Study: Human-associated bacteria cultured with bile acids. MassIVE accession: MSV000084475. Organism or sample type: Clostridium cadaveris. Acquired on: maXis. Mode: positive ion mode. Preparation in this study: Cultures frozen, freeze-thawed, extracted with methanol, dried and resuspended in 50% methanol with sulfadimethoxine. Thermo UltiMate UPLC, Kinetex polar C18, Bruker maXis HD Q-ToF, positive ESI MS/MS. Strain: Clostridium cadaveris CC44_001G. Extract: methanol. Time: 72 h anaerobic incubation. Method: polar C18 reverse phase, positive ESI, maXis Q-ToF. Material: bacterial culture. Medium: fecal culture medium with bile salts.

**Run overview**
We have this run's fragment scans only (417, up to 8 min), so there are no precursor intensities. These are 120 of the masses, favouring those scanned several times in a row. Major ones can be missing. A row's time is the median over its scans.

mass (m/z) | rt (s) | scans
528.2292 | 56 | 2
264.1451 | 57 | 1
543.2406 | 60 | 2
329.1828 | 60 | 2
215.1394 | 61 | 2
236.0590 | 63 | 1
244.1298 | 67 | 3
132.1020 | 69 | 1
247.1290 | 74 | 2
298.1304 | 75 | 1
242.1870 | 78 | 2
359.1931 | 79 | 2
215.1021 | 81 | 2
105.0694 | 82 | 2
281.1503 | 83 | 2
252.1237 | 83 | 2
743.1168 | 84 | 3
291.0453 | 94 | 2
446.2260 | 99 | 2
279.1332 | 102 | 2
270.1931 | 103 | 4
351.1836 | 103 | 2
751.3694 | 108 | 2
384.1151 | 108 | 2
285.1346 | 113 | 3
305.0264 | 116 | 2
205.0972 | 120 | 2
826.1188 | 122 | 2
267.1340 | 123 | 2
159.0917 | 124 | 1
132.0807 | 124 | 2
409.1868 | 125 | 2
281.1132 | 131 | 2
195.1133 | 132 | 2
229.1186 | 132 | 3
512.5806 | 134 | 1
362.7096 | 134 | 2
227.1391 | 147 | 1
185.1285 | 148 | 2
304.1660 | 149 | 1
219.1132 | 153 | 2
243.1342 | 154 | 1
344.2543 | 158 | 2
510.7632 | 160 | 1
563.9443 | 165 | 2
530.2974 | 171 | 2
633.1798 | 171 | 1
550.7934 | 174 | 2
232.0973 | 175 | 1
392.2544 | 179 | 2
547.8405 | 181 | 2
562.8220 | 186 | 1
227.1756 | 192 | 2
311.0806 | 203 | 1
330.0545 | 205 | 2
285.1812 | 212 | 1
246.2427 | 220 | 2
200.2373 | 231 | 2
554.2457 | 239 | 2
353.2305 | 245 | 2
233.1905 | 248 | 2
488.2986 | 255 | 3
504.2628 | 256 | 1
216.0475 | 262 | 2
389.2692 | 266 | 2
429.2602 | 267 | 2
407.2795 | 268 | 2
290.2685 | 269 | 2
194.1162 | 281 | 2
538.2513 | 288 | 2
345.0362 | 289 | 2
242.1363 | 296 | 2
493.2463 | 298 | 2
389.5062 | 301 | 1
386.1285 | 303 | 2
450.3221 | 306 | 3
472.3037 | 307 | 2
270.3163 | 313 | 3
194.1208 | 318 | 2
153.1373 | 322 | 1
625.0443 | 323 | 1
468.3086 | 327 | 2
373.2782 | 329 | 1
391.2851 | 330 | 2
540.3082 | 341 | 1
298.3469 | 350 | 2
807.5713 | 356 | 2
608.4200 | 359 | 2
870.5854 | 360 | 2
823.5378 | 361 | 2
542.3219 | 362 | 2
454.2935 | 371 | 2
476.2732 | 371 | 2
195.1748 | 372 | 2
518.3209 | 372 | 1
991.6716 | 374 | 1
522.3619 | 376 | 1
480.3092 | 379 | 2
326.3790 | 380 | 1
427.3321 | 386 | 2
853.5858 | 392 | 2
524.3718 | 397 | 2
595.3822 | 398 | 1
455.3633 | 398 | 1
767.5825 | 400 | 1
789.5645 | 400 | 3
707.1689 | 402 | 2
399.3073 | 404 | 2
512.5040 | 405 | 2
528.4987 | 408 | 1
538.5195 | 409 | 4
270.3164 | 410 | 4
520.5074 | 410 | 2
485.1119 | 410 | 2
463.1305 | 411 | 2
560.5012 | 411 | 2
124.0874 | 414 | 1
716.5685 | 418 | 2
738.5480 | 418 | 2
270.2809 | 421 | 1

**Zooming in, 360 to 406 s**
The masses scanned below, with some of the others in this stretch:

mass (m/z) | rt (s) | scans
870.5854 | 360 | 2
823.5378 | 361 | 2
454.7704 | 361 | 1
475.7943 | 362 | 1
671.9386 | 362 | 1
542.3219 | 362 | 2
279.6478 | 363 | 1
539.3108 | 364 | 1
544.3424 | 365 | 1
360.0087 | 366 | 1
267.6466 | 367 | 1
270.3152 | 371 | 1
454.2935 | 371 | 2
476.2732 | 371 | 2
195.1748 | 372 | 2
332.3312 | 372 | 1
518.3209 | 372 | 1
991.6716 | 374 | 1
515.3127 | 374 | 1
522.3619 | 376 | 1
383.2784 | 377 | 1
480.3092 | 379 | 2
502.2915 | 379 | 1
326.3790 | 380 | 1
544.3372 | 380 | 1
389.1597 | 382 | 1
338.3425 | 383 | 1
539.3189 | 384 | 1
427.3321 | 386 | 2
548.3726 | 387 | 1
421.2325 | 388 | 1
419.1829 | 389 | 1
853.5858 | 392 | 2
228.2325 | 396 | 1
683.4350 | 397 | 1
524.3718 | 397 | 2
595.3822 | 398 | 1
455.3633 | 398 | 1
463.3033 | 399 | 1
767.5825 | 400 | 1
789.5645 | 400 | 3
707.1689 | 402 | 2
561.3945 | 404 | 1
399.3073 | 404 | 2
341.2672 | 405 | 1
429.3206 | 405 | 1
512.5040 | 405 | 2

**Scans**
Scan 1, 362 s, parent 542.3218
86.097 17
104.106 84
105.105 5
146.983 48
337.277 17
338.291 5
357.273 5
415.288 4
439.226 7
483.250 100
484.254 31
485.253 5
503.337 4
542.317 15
Likely formula C26H50NO7P ([M+Na]+, ion C26H50NNaO7P+).

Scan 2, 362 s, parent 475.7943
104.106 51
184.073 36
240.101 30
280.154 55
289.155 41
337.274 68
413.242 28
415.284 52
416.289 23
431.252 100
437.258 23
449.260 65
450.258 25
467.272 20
Formula: undetermined. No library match.

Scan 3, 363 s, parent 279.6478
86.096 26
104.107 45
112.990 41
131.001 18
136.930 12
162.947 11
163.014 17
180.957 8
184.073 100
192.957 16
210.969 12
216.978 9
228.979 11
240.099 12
Formula: undetermined. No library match.

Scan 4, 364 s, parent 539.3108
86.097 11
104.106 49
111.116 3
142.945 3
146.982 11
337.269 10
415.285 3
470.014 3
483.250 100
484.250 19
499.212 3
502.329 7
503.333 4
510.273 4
Mass differences fit C4H8 to 483.250. Small ions: 104.106 C5H14NO+, 86.097 C5H12N+. Commonly read as 104.106 (choline), though other structures fit. Formula: undetermined. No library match.

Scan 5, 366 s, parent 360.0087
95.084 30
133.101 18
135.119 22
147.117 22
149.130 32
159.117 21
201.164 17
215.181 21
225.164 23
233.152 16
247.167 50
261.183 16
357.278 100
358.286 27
Small ions: 159.117 C12H15+, 147.117 C11H15+, 133.101 C10H13+. Formula: undetermined. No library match.

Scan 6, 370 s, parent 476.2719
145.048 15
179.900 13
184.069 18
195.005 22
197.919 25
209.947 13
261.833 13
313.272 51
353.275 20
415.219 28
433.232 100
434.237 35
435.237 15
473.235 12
Ion formula C21H44NNaO7P+; adduct and structure open. This scan alone may not settle the call.

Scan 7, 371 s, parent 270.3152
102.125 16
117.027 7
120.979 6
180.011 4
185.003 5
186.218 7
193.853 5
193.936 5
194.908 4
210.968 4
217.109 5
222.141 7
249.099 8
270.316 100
Tentative composition C18H40N+.

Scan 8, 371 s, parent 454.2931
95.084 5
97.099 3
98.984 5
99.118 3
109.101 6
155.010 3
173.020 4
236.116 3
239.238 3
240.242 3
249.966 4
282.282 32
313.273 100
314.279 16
LPE 16:0, C21H44NO7P, [M+H]+; lysophosphatidylethanolamine by its class-specific fragments. Branching and the place of the chain on the backbone are not determined.
Assigned peaks:
  98.984 = H4O4P+
  109.101 = C8H13+
  313.273 = C19H37O3+

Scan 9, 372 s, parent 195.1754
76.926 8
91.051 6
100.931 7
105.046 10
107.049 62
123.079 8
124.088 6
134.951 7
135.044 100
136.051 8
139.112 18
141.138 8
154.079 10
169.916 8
Ion formula C13H23O+; adduct and structure open. This scan alone may not settle the call. Much of the strong signal is not assigned to this ion.

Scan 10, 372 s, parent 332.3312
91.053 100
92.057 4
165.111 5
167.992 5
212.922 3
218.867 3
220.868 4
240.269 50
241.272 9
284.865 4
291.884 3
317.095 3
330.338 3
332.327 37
Tentatively Benzyl-dimethyl-tetradecylammonium, CCCCCCCCCCCCCC[N+](C)(C)Cc1ccccc1 or a related isomer (C23H42N, [M]+). This scan alone may not settle the call.
Assigned peaks:
  91.053 = C7H7+
  240.269 = C16H34N+ loss of C7H8
  332.327 = C23H42N+ (precursor)

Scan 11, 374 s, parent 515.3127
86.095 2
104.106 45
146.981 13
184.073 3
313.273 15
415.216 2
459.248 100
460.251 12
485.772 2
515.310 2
Mass differences fit C4H8 to 459.248. Small ions: 104.106 C5H14NO+. Commonly read as 104.106 (choline), though other structures fit. Formula: undetermined. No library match.

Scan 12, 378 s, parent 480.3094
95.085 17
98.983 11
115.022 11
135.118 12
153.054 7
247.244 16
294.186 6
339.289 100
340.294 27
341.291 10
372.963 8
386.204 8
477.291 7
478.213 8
[M+H]+ of LPE 18:1, C23H46NO7P (rule-based lipid annotation). Double-bond position and branching are not determined.
Assigned peaks:
  95.085 = C7H11+
  153.054 = C8H9O3+
  339.289 = C21H39O3+

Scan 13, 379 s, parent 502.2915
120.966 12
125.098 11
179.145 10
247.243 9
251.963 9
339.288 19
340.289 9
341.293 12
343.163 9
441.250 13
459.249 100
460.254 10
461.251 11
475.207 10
Elutes with scan 12, and together they fit one molecule, C23H46NO7P, as [M+H]+ there and [M+Na]+ here. A weak lead: LPE 18:1, C23H46NO7P, [M+Na]+.
Assigned peaks:
  247.243 = C18H31+
  343.163 = C15H29NaO5P+
  459.249 = C21H41NaO7P+ loss of C2H5N

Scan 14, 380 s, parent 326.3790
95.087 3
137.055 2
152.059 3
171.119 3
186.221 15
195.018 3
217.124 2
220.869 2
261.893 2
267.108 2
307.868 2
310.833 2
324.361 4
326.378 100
Tentatively Didecyl-dimethylammonium, CCCCCCCCCC[N+](C)(C)CCCCCCCCCC or a related isomer (C22H48N, [M]+).

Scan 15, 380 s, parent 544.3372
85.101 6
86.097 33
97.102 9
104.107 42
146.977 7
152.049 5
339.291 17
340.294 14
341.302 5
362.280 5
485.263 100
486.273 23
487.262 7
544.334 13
Likely formula C26H52NO7P ([M+Na]+, ion C26H52NNaO7P+).
Assigned peaks:
  85.101 = C6H13+
  86.097 = C5H12N+
  104.107 = C5H14NO+
  152.049 = C11H6N+
  339.291 = C21H39O3+
  485.263 = C23H43NaO7P+ loss of C3H9N
  544.334 = C26H52NNaO7P+ (precursor)

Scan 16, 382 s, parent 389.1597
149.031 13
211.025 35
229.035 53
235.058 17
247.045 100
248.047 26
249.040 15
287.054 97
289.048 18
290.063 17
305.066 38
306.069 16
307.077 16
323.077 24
Formula: undetermined. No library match.

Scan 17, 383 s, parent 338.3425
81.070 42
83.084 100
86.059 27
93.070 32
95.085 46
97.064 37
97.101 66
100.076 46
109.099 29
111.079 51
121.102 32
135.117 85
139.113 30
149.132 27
Ion formula C22H44NO+; adduct and structure open. Class: Fatty Acyls.
Assigned peaks:
  81.070 = C6H9+
  93.070 = C7H9+
  95.085 = C7H11+
  97.064 = C6H9O+
  97.101 = C7H13+
  100.076 = C5H10NO+
  111.079 = C7H11O+
  121.102 = C9H13+
  135.117 = C10H15+
  149.132 = C11H17+

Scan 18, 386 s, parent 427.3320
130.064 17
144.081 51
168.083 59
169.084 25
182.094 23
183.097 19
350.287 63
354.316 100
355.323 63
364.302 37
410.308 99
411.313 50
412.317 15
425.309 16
Tentative composition C27H43N2O2+. This scan alone may not settle the call.
Assigned peaks:
  130.064 = C9H8N+
  144.081 = C10H10N+
  354.316 = C25H40N+ loss of C2H3NO2
  355.323 = C25H41N+•
  364.302 = C26H38N+ loss of CH5NO2
  410.308 = C27H40NO2+ loss of NH3
  411.313 = C27H41NO2+•

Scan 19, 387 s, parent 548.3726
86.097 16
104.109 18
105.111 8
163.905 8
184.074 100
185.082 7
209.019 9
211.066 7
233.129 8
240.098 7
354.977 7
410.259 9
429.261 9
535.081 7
A weak lead: LPC 20:2 or its isomer PC O-20:2, C28H54NO7P, [M+H]+.
Assigned peaks:
  86.097 = C5H12N+
  233.129 = C11H22O3P+
  240.098 = C8H19NO5P+

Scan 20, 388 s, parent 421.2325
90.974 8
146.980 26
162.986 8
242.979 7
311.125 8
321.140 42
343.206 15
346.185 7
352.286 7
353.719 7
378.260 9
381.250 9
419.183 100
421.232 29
Tentative composition C18H39NaO7P+. Much of the strong signal is not assigned to this ion.

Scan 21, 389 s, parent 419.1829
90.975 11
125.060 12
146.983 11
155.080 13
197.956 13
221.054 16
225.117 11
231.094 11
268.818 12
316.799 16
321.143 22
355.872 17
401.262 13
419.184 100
Small ions: 125.060 C7H9O2+. Formula: undetermined. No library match.

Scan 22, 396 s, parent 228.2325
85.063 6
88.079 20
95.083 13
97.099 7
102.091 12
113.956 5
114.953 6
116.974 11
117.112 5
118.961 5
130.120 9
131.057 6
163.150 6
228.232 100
Likely formula C14H29NO ([M+H]+, ion C14H30NO+).

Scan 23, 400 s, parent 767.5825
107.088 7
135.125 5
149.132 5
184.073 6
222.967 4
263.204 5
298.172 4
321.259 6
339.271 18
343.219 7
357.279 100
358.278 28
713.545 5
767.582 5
Likely formula C48H78O7 ([M+H]+, ion C48H79O7+).
Assigned peaks:
  149.132 = C11H17+
  321.259 = C24H33+
  357.279 = C24H37O2+
  767.582 = C48H79O7+ (precursor)
Possible structures for C48H78O7 [M+H]+ (probability):
  10% CC(CCC(=O)OC1CCC2(C)C(C1)CC(O)C1C2CCC2(C)C(C(C)CCC(=O)O)CCC12)C1CCC2C3C(O)CC4CC(O)CCC4(C)C3CCC12C
  4% CC(CCC(=O)OC1CCC2(C)C(CCC3C2CC(O)C2(C)C(C(C)CCC(=O)O)CCC32)C1)C1CCC2C3CCC4CC(O)CCC4(C)C3CC(O)C12C
  86% other

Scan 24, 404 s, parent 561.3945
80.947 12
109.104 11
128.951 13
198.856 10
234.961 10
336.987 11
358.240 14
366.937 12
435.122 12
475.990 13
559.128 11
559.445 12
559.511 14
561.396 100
Tentative composition C28H58NaO9+. This scan alone may not settle the call.

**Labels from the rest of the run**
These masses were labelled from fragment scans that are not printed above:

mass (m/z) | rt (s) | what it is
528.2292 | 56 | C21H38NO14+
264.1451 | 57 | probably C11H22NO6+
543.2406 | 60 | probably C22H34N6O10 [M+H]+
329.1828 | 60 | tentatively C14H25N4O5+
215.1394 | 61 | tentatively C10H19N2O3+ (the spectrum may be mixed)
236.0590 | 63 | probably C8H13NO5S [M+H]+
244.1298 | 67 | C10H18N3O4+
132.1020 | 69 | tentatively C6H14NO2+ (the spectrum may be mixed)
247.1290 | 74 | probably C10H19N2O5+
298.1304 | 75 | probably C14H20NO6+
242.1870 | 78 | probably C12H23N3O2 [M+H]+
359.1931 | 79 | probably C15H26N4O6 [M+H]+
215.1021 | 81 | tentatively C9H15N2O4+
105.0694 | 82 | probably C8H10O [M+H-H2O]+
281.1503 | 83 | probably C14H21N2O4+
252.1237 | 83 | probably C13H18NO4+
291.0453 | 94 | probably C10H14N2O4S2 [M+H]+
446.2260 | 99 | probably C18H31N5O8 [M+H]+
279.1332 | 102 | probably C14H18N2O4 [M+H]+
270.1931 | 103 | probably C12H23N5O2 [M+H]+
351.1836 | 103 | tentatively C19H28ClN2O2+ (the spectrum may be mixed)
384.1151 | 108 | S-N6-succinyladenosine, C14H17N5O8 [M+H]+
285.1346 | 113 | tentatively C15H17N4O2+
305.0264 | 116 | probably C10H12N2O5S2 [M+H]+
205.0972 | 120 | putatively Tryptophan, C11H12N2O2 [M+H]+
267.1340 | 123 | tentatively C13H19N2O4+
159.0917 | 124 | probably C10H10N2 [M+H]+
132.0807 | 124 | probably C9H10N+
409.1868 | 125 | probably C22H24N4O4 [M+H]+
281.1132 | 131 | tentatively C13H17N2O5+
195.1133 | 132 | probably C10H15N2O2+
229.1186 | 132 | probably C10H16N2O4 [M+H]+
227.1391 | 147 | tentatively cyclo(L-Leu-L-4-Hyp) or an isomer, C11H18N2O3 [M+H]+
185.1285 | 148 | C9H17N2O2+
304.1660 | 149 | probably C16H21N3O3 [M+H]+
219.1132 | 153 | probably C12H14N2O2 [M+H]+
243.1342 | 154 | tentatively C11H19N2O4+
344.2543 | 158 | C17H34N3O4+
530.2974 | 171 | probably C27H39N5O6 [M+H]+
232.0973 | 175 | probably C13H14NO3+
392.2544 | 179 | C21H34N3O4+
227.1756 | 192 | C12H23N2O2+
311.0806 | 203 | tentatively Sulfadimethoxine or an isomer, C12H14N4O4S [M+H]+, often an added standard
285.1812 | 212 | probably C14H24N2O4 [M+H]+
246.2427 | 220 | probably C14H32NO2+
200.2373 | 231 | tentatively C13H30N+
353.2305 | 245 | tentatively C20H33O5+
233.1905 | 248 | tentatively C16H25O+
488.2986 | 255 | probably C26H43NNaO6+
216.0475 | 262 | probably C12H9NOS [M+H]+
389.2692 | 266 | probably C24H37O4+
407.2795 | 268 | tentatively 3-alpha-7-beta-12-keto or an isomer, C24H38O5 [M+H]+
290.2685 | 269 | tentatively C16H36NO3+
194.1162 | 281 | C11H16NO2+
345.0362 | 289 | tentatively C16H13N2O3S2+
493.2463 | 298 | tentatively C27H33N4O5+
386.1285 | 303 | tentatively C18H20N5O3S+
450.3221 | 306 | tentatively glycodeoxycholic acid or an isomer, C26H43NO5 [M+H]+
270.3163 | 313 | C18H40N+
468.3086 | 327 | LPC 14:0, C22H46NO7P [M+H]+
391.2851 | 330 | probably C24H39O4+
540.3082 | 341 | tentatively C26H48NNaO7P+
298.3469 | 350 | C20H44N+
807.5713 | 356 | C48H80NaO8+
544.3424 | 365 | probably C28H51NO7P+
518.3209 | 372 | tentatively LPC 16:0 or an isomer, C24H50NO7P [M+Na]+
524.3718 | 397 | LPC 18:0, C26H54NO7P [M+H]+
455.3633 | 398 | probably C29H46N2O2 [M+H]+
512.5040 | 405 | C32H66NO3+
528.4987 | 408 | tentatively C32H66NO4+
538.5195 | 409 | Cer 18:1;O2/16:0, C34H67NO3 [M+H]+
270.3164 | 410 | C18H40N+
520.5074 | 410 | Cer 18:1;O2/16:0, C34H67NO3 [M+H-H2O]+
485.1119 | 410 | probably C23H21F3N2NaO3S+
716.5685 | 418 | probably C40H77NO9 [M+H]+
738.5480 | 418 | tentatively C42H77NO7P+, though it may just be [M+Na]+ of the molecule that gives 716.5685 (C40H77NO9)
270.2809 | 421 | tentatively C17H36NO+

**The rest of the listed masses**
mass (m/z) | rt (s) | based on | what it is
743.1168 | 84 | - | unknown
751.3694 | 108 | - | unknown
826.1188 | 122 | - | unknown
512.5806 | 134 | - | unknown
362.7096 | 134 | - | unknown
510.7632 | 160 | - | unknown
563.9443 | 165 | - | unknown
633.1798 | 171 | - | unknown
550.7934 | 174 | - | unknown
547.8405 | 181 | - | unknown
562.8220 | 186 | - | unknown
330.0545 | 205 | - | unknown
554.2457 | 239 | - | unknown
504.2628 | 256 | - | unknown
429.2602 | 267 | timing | probably [M+Na]+ of the molecule that gives 407.2795 (tentatively 3-alpha-7-beta-12-keto or an isomer)
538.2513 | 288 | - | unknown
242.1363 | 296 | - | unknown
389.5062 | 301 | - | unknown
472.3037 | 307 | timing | probably [M+Na]+ of the molecule that gives 450.3221 (tentatively glycodeoxycholic acid or an isomer)
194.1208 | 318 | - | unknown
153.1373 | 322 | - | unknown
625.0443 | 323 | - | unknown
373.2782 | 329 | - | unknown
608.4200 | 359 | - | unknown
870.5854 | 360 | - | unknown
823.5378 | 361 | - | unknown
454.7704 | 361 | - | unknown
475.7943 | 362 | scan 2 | unknown
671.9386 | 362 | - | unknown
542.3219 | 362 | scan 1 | probably C26H50NO7P [M+Na]+
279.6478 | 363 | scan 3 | unknown
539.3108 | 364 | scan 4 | unknown
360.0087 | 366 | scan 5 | unknown
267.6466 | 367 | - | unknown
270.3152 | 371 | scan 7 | tentatively C18H40N+
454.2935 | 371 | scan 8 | LPE 16:0, C21H44NO7P [M+H]+
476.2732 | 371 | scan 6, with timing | probably [M+Na]+ of the molecule that gives 454.2935 (LPE 16:0)
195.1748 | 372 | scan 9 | probably C13H23O+ (the spectrum may be mixed)
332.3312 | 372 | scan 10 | tentatively Benzyl-dimethyl-tetradecylammonium or an isomer, C23H42N [M]+, usually a lab contaminant
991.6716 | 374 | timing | probably [2M+H]+ of the molecule that gives 518.3209 (tentatively LPC 16:0 or an isomer)
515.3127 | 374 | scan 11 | unknown
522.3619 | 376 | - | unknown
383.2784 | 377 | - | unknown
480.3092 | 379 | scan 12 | LPE 18:1, C23H46NO7P [M+H]+
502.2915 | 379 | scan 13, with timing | probably [M+Na]+ of the molecule that gives 480.3092 (LPE 18:1)
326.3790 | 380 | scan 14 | tentatively Didecyl-dimethylammonium or an isomer, C22H48N [M]+, usually a lab contaminant
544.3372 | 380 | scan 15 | probably C26H52NO7P [M+Na]+
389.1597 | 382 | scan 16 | unknown
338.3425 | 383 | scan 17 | C22H44NO+
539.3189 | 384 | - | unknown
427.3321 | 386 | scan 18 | tentatively C27H43N2O2+
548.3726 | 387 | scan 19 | tentatively LPC 20:2 or its isomer PC O-20:2, C28H54NO7P [M+H]+
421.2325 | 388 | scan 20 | tentatively C18H39NaO7P+ (the spectrum may be mixed)
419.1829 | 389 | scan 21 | unknown
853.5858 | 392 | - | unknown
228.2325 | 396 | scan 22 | probably C14H29NO [M+H]+
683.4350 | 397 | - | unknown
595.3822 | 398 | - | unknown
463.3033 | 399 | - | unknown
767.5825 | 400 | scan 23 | probably C48H78O7 [M+H]+
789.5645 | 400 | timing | probably [M+Na]+ of the molecule that gives 767.5825 (C48H78O7)
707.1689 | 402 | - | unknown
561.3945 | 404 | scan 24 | tentatively C28H58NaO9+
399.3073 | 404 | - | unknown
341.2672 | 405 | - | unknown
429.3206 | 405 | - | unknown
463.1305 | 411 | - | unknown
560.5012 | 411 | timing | probably [M+Na]+ of the molecule that gives 538.5195 (Cer 18:1;O2/16:0)
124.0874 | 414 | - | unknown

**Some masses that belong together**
- At 268 s, 2 masses probably come from one molecule, tentatively 3-alpha-7-beta-12-keto or an isomer (C24H38O5): 407.2795 [M+H]+ and 429.2602 [M+Na]+.
- At 306 s, 2 masses probably come from one molecule, tentatively glycodeoxycholic acid or an isomer (C26H43NO5): 450.3221 [M+H]+ and 472.3037 [M+Na]+.
- At 371 s, 2 masses probably come from one molecule, LPE 16:0 (C21H44NO7P): 454.2935 [M+H]+ and 476.2732 [M+Na]+.
- At 372 s, 2 masses probably come from one molecule, tentatively LPC 16:0 or an isomer (C24H50NO7P): 518.3209 [M+Na]+ and 991.6716 [2M+H]+.
- At 379 s, 2 masses probably come from one molecule, LPE 18:1 (C23H46NO7P): 480.3092 [M+H]+ and 502.2915 [M+Na]+.
- At 400 s, 2 masses probably come from one molecule, C48H78O7: 767.5825 [M+H]+ and 789.5645 [M+Na]+.
- At 409 s, 2 masses probably come from one molecule, Cer 18:1;O2/16:0 (C34H67NO3): 538.5195 [M+H]+ and 560.5012 [M+Na]+.